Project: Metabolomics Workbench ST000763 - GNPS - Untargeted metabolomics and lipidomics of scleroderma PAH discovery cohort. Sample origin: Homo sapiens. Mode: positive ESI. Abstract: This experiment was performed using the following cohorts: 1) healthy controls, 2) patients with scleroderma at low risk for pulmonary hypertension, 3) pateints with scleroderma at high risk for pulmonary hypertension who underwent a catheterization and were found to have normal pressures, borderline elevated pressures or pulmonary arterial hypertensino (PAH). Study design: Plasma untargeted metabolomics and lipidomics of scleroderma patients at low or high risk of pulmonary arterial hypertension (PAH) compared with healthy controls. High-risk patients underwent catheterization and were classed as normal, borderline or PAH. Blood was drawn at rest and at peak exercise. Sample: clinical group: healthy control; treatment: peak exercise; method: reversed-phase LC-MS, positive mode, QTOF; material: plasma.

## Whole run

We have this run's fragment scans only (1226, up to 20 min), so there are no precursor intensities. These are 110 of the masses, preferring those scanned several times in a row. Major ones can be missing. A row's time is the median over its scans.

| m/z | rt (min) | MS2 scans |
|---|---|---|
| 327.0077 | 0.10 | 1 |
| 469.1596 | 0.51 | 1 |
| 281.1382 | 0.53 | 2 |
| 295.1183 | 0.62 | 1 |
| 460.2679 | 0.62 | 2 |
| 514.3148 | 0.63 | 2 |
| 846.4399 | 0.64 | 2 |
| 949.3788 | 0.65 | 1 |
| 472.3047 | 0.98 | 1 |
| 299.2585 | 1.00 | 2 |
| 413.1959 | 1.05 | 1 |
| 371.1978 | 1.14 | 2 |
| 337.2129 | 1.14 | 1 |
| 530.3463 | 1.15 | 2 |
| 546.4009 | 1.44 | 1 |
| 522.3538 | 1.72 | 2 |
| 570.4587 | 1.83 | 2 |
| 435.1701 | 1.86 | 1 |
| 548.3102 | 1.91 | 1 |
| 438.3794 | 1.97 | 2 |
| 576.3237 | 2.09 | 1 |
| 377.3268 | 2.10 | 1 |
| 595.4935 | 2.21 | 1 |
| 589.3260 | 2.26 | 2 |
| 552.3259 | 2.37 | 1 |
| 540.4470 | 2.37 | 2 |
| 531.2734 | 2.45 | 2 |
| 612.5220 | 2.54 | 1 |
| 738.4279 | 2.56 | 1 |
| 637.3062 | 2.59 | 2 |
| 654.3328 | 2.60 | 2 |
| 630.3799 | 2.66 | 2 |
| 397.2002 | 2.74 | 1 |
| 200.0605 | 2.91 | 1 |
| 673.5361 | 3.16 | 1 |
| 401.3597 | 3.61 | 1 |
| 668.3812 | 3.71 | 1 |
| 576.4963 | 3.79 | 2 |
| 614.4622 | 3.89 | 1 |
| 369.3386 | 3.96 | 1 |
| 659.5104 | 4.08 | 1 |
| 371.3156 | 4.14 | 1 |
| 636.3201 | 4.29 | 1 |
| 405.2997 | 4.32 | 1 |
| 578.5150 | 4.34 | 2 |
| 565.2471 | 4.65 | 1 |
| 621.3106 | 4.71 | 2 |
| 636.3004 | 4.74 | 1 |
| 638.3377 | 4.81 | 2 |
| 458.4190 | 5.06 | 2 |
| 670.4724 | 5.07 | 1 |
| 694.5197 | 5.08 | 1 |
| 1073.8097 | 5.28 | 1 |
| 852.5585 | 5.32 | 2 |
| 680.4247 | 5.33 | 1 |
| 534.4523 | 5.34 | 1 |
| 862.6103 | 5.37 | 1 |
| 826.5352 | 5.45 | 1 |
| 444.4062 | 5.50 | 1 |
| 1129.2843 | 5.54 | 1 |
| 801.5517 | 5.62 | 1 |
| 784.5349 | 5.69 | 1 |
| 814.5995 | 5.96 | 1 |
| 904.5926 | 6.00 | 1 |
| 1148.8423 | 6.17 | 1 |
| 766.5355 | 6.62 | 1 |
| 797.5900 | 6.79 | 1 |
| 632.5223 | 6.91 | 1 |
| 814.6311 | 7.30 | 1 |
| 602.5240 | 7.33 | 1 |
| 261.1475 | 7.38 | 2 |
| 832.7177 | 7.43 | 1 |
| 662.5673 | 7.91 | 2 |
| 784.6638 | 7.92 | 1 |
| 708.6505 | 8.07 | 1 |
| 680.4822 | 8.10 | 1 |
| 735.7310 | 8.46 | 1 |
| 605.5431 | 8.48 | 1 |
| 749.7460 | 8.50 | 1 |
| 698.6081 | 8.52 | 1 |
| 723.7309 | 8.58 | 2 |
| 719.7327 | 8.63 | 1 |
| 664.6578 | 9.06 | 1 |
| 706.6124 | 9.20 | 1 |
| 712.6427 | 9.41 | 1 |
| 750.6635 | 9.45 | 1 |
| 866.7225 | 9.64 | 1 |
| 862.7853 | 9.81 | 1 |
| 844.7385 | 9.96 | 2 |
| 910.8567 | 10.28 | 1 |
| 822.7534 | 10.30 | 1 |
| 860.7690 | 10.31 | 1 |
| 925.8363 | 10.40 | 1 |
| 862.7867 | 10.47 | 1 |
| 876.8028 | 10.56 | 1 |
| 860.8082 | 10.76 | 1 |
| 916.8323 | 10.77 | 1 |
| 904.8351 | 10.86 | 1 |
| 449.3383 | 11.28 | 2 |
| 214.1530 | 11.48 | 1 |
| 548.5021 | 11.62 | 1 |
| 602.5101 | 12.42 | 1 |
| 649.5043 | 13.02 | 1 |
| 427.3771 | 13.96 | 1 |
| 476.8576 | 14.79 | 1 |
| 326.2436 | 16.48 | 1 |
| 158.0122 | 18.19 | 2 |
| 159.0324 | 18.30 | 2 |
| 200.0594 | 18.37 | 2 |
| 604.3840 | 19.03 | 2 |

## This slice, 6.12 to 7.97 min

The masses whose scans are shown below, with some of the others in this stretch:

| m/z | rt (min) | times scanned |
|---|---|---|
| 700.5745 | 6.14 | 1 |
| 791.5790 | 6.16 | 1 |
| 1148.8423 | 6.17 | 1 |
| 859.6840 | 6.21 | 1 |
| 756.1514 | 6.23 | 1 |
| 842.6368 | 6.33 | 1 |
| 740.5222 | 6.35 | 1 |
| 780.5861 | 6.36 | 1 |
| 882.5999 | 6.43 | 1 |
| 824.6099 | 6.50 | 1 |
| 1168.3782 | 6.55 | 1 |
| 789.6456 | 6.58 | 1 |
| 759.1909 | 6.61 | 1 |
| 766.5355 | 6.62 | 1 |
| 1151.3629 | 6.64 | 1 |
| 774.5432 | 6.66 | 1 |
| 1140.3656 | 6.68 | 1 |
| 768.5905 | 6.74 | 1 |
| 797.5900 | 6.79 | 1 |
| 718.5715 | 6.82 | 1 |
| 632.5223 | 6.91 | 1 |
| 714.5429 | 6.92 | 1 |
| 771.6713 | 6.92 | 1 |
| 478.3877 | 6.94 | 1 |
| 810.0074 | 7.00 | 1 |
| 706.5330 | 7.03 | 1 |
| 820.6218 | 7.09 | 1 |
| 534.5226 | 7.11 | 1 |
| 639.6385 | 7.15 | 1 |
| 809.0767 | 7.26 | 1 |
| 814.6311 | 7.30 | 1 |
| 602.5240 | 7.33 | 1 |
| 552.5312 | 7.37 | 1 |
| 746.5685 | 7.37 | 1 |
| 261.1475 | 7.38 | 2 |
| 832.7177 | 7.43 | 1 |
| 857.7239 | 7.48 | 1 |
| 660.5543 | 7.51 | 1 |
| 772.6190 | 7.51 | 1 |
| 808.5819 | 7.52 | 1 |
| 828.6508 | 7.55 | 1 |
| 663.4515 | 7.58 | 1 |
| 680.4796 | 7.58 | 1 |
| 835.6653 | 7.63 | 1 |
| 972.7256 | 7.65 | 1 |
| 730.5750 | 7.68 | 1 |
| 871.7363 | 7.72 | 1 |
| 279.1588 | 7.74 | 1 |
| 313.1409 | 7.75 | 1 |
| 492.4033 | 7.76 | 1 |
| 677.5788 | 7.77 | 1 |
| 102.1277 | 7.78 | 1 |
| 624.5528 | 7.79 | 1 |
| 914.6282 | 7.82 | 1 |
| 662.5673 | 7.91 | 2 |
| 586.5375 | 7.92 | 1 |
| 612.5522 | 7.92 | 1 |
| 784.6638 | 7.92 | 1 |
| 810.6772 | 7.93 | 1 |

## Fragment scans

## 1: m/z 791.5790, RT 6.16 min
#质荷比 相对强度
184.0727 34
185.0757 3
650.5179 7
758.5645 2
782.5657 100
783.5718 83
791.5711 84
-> Best ion formula, uncertain: C46H81NO7P+. The selected precursor is its M+1 isotope peak.

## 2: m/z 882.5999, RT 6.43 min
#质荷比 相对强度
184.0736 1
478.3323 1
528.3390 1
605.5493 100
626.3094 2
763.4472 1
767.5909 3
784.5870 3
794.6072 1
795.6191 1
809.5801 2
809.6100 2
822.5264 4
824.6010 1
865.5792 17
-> Best ion formula, uncertain: C45H89NO13P+. This scan alone may not settle the call.
Assigned peaks: m/z 605.5493 C39H73O4+; m/z 865.5792 C45H86O13P+ (NH3 lost)

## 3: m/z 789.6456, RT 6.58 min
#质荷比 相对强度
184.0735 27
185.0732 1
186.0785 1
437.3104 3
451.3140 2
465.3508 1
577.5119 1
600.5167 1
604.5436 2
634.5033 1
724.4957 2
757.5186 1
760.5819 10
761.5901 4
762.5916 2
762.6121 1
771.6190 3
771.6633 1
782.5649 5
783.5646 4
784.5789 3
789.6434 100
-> Best ion formula, uncertain: C44H90N2O7P+. This scan alone may not settle the call.

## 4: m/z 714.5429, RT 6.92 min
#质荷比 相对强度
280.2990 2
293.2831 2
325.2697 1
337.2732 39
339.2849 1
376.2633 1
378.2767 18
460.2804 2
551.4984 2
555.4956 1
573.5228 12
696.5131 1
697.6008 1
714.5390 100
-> Best ion formula, uncertain: C40H77NO7P+.
Assigned peaks: m/z 280.2990 C19H38N+; m/z 337.2732 C21H37O3+; m/z 460.2804 C23H43NO6P+; m/z 573.5228 C38H69O3+ (C2H8NO4P lost); m/z 714.5390 C40H77NO7P+ (precursor)

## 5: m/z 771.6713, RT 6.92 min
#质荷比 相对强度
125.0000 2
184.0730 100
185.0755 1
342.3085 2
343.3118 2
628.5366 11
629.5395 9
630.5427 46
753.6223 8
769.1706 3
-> Probably SM 40:0;O2, C45H93N2O6P, as [M+H-H2O]+.
Assigned peaks: m/z 184.0730 C5H15NO4P+; m/z 629.5395 C36H74N2O4P+ (C9H18O lost)

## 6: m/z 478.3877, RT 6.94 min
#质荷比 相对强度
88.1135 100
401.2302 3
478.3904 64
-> The ion is C29H52NO4+. This scan alone may not settle the call.

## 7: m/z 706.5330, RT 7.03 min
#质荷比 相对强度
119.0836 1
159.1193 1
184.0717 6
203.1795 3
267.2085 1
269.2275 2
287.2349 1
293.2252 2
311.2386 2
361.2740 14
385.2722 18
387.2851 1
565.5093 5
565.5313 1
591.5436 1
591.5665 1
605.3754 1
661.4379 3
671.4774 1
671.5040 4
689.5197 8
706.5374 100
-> Best ion formula, uncertain: C38H77NO8P+. This scan alone may not settle the call.
Assigned peaks: m/z 203.1795 C15H23+; m/z 267.2085 C13H32O3P+; m/z 269.2275 C20H29+; m/z 311.2386 C22H31O+; m/z 361.2740 C23H37O3+; m/z 671.5040 C38H72O7P+ (H2O + NH3 lost); m/z 706.5374 C38H77NO8P+ (precursor)

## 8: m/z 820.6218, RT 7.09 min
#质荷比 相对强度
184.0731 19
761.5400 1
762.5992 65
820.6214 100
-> Best ion formula, uncertain: C48H87NO7P+. This scan alone may not settle the call.

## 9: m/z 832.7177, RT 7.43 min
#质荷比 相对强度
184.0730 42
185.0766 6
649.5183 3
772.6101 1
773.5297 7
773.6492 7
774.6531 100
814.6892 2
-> C48H99NO7P+; most likely C48H98NO7P as [M+H]+. No structure assigned. This scan alone may not settle the call.
Assigned peaks: m/z 184.0730 C5H15NO4P+

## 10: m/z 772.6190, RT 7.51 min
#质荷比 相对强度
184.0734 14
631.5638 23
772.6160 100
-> C44H87NO7P+; most likely C44H86NO7P as [M+H]+. No structure assigned. This scan alone may not settle the call.
Assigned peaks: m/z 184.0734 C5H15NO4P+; m/z 631.5638 C41H75O4+; m/z 772.6160 C44H87NO7P+ (precursor)

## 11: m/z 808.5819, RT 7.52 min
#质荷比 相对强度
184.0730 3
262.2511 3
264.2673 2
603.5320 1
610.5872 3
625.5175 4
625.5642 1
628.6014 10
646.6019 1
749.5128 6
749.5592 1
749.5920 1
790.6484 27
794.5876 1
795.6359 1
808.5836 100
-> Best ion formula, uncertain: C44H84NNaO8P+. Likely class: Glycerophospholipids.
Assigned peaks: m/z 262.2511 C16H33NNa+; m/z 610.5872 C40H77NNaO+ (C4H7O7P lost); m/z 749.5128 C41H75NaO8P+ (C3H9N lost); m/z 808.5836 C44H84NNaO8P+ (precursor)

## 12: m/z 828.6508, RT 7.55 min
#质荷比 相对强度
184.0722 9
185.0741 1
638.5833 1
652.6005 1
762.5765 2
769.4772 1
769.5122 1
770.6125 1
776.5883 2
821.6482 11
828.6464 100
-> Best ion formula, uncertain: C47H91NO8P+.

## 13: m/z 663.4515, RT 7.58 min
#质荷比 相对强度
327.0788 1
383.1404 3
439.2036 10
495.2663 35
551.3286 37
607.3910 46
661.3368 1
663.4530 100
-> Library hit: Tris(2,4-di-tert-butylphenyl)phosphate; C42H63O4P; [M+H]+; CC(C)(C)c1ccc(OP(=O)(Oc2ccc(C(C)(C)C)cc2C(C)(C)C)Oc2ccc(C(C)(C)C)cc2C(C)(C)C)c(C(C)(C)C)c1.
Assigned peaks: m/z 383.1404 C22H24O4P+; m/z 439.2036 C26H32O4P+; m/z 495.2663 C30H40O4P+ (C12H24 lost); m/z 551.3286 C34H48O4P+ (C8H16 lost); m/z 607.3910 C38H56O4P+ (C4H8 lost); m/z 663.4530 C42H64O4P+ (precursor)

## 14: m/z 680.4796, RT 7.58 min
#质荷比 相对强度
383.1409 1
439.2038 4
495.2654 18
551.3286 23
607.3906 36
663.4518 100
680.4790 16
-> Elutes with scan 13, and together they fit one molecule, C42H63O4P, as [M+H]+ there and [M+NH4]+ here. Likely Tris(2,4-di-tert-butylphenyl)phosphate, CC(C)(C)c1ccc(OP(=O)(Oc2ccc(C(C)(C)C)cc2C(C)(C)C)Oc2ccc(C(C)(C)C)cc2C(C)(C)C)c(C(C)(C)C)c1 (C42H63O4P, [M+NH4]+).
Assigned peaks: m/z 439.2038 C26H32O4P+; m/z 495.2654 C30H40O4P+ (C12H27N lost); m/z 551.3286 C34H48O4P+ (C8H19N lost); m/z 607.3906 C38H56O4P+ (C4H11N lost); m/z 663.4518 C42H64O4P+ (NH3 lost); m/z 680.4790 C42H67NO4P+ (precursor)
Chance of each structure for C42H63O4P [M+NH4]+: 0.73 Tris(2,4-di-tert-butylphenyl)phosphate, CC(C)(C)c1ccc(OP(=O)(Oc2ccc(C(C)(C)C)cc2C(C)(C)C)Oc2ccc(C(C)(C)C)cc2C(C)(C)C)c(C(C)(C)C)c1; 0.04 tris(3,5-ditert-butylphenyl) phosphate, CC(C)(C)c1cc(OP(=O)(Oc2cc(C(C)(C)C)cc(C(C)(C)C)c2)Oc2cc(C(C)(C)C)cc(C(C)(C)C)c2)cc(C(C)(C)C)c1; 0.23 something else

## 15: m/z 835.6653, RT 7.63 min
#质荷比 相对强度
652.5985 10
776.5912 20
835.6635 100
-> [M+Na]+ of SM 42:2;O2, C47H93N2O6P.
Assigned peaks: m/z 776.5912 C44H84NNaO6P+ (C3H9N lost); m/z 835.6635 C47H93N2NaO6P+ (precursor)

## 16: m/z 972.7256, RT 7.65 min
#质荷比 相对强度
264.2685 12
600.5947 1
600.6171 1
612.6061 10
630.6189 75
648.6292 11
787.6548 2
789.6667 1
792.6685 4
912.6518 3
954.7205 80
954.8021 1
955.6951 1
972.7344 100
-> Tentatively the lipid Hex2Cer 42:2;O2 (C54H101NO13, [M+H]+).
Assigned peaks: m/z 264.2685 C18H34N+; m/z 612.6061 C42H78NO+; m/z 630.6189 C42H80NO2+; m/z 648.6292 C42H82NO3+; m/z 792.6685 C48H90NO7+ (C6H12O6 lost); m/z 954.7205 C54H100NO12+ (H2O lost); m/z 972.7344 C54H102NO13+ (precursor)

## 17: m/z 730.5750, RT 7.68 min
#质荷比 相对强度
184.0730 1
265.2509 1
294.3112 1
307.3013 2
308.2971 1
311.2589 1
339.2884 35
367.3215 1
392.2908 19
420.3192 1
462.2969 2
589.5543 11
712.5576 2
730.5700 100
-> Tentatively the lipid PE O-36:2 (C41H80NO7P, [M+H]+).
Assigned peaks: m/z 307.3013 C21H39O+; m/z 339.2884 C21H39O3+; m/z 392.2908 C20H43NO4P+; m/z 462.2969 C23H45NO6P+; m/z 589.5543 C39H73O3+ (C2H8NO4P lost); m/z 730.5700 C41H81NO7P+ (precursor)

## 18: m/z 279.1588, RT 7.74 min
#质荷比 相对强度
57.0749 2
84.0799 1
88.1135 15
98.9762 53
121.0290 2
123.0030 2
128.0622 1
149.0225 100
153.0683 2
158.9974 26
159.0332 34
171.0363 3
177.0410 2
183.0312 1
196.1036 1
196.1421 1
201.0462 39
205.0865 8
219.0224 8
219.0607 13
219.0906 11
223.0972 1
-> Likely calcium adduct ion: CaC10H27N2O4+.

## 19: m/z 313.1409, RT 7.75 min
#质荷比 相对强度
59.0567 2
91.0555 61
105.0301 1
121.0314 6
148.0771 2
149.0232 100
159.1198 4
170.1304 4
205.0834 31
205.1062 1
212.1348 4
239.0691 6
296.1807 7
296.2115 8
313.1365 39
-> Likely Benzyl butyl phthalate, CCCCOC(=O)c1ccccc1C(=O)OCc1ccccc1 or a close isomer (C19H20O4, [M+H]+). Likely class: Benzene and substituted derivatives. This scan alone may not settle the call.
Assigned peaks: m/z 149.0232 C8H5O3+ (C11H16O lost); m/z 239.0691 C15H11O3+ (C4H10O lost)

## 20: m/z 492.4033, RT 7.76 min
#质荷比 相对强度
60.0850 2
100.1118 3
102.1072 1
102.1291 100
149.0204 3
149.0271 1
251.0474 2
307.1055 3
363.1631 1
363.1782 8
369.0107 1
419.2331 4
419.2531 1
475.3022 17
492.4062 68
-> Best ion formula, uncertain: C28H55NNaO4+. This ion alone may not settle the call.

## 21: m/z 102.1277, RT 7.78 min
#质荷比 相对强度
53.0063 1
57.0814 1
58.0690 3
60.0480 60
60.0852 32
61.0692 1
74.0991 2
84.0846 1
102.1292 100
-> Best ion formula, uncertain: C6H16N+.

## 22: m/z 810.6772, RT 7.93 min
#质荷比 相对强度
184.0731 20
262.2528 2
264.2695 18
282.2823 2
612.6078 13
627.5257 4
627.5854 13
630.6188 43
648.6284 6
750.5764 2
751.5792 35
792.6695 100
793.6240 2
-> Tentatively the lipid HexCer 42:2;O2 (C48H91NO8, [M+H]+).
Assigned peaks: m/z 264.2695 C18H34N+; m/z 612.6078 C42H78NO+ (C6H14O7 lost); m/z 630.6188 C42H80NO2+ (C6H12O6 lost); m/z 648.6284 C42H82NO3+ (C6H10O5 lost); m/z 792.6695 C48H90NO7+ (H2O lost)

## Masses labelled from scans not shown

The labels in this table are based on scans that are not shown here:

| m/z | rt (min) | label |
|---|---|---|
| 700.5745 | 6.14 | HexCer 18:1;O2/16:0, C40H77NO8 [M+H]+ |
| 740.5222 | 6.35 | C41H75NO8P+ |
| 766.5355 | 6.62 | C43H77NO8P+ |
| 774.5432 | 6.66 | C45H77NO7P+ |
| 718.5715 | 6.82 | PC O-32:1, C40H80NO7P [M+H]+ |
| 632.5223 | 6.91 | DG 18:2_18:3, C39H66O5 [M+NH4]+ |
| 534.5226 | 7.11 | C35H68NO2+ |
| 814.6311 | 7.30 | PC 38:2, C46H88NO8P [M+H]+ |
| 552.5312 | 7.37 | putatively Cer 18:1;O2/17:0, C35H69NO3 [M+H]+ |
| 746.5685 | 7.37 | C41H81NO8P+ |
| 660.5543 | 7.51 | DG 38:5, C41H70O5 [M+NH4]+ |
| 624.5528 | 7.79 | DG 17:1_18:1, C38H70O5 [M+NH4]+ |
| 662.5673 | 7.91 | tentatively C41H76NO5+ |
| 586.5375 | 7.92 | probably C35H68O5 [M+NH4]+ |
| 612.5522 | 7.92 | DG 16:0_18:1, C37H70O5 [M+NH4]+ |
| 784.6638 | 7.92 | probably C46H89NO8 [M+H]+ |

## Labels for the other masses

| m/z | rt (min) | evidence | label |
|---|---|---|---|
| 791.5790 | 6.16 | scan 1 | perhaps an isotope peak of C46H81NO7P+ |
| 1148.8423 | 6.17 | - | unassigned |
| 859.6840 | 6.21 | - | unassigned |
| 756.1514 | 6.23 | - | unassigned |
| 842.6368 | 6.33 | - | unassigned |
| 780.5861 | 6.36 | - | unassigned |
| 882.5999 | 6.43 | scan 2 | tentatively C45H89NO13P+ |
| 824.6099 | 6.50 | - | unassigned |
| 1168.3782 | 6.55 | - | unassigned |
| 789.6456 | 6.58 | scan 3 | tentatively C44H90N2O7P+ |
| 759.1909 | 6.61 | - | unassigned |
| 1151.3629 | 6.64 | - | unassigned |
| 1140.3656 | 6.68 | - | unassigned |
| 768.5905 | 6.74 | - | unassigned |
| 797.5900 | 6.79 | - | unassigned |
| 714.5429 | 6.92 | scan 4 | tentatively C40H77NO7P+ |
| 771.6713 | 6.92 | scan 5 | likely SM 40:0;O2, C45H93N2O6P [M+H-H2O]+ |
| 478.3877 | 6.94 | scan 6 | probably C29H52NO4+ |
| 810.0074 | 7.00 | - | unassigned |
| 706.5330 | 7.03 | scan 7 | tentatively C38H77NO8P+ |
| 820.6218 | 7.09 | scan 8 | tentatively C48H87NO7P+ |
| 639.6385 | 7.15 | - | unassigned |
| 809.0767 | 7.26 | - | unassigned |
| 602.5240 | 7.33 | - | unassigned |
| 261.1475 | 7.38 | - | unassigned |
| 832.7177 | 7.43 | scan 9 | probably C48H98NO7P [M+H]+ |
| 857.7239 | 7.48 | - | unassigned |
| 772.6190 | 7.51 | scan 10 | probably C44H86NO7P [M+H]+ |
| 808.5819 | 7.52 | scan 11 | tentatively C44H84NNaO8P+ |
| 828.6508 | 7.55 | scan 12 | tentatively C47H91NO8P+ |
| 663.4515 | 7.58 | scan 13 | putatively Tris(2,4-di-tert-butylphenyl)phosphate, C42H63O4P [M+H]+, usually a lab contaminant |
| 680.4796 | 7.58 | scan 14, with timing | probably [M+NH4]+ of the molecule that gives 663.4515 (putatively Tris(2,4-di-tert-butylphenyl)phosphate), usually a lab contaminant |
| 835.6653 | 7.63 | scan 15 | SM 42:2;O2, C47H93N2O6P [M+Na]+ |
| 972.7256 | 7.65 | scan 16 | tentatively Hex2Cer 42:2;O2, C54H101NO13 [M+H]+ |
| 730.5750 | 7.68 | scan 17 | tentatively PE O-36:2, C41H80NO7P [M+H]+ |
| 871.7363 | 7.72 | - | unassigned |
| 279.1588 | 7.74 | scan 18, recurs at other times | probably a calcium adduct ion (perhaps background, or a peak's tail) |
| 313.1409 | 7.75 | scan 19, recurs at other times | likely Benzyl butyl phthalate or an isomer, C19H20O4 [M+H]+, usually a lab contaminant (perhaps background, or a peak's tail) |
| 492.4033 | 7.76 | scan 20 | tentatively C28H55NNaO4+ |
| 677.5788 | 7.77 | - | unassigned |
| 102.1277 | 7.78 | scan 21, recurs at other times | tentatively C6H16N+ (perhaps background, or a peak's tail) |
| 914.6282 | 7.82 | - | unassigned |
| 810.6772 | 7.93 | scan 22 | tentatively HexCer 42:2;O2, C48H91NO8 [M+H]+ |

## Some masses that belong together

- At 7.58 min, 2 masses probably come from one molecule, putatively Tris(2,4-di-tert-butylphenyl)phosphate (C42H63O4P), usually a lab contaminant: 663.4515 [M+H]+ and 680.4796 [M+NH4]+.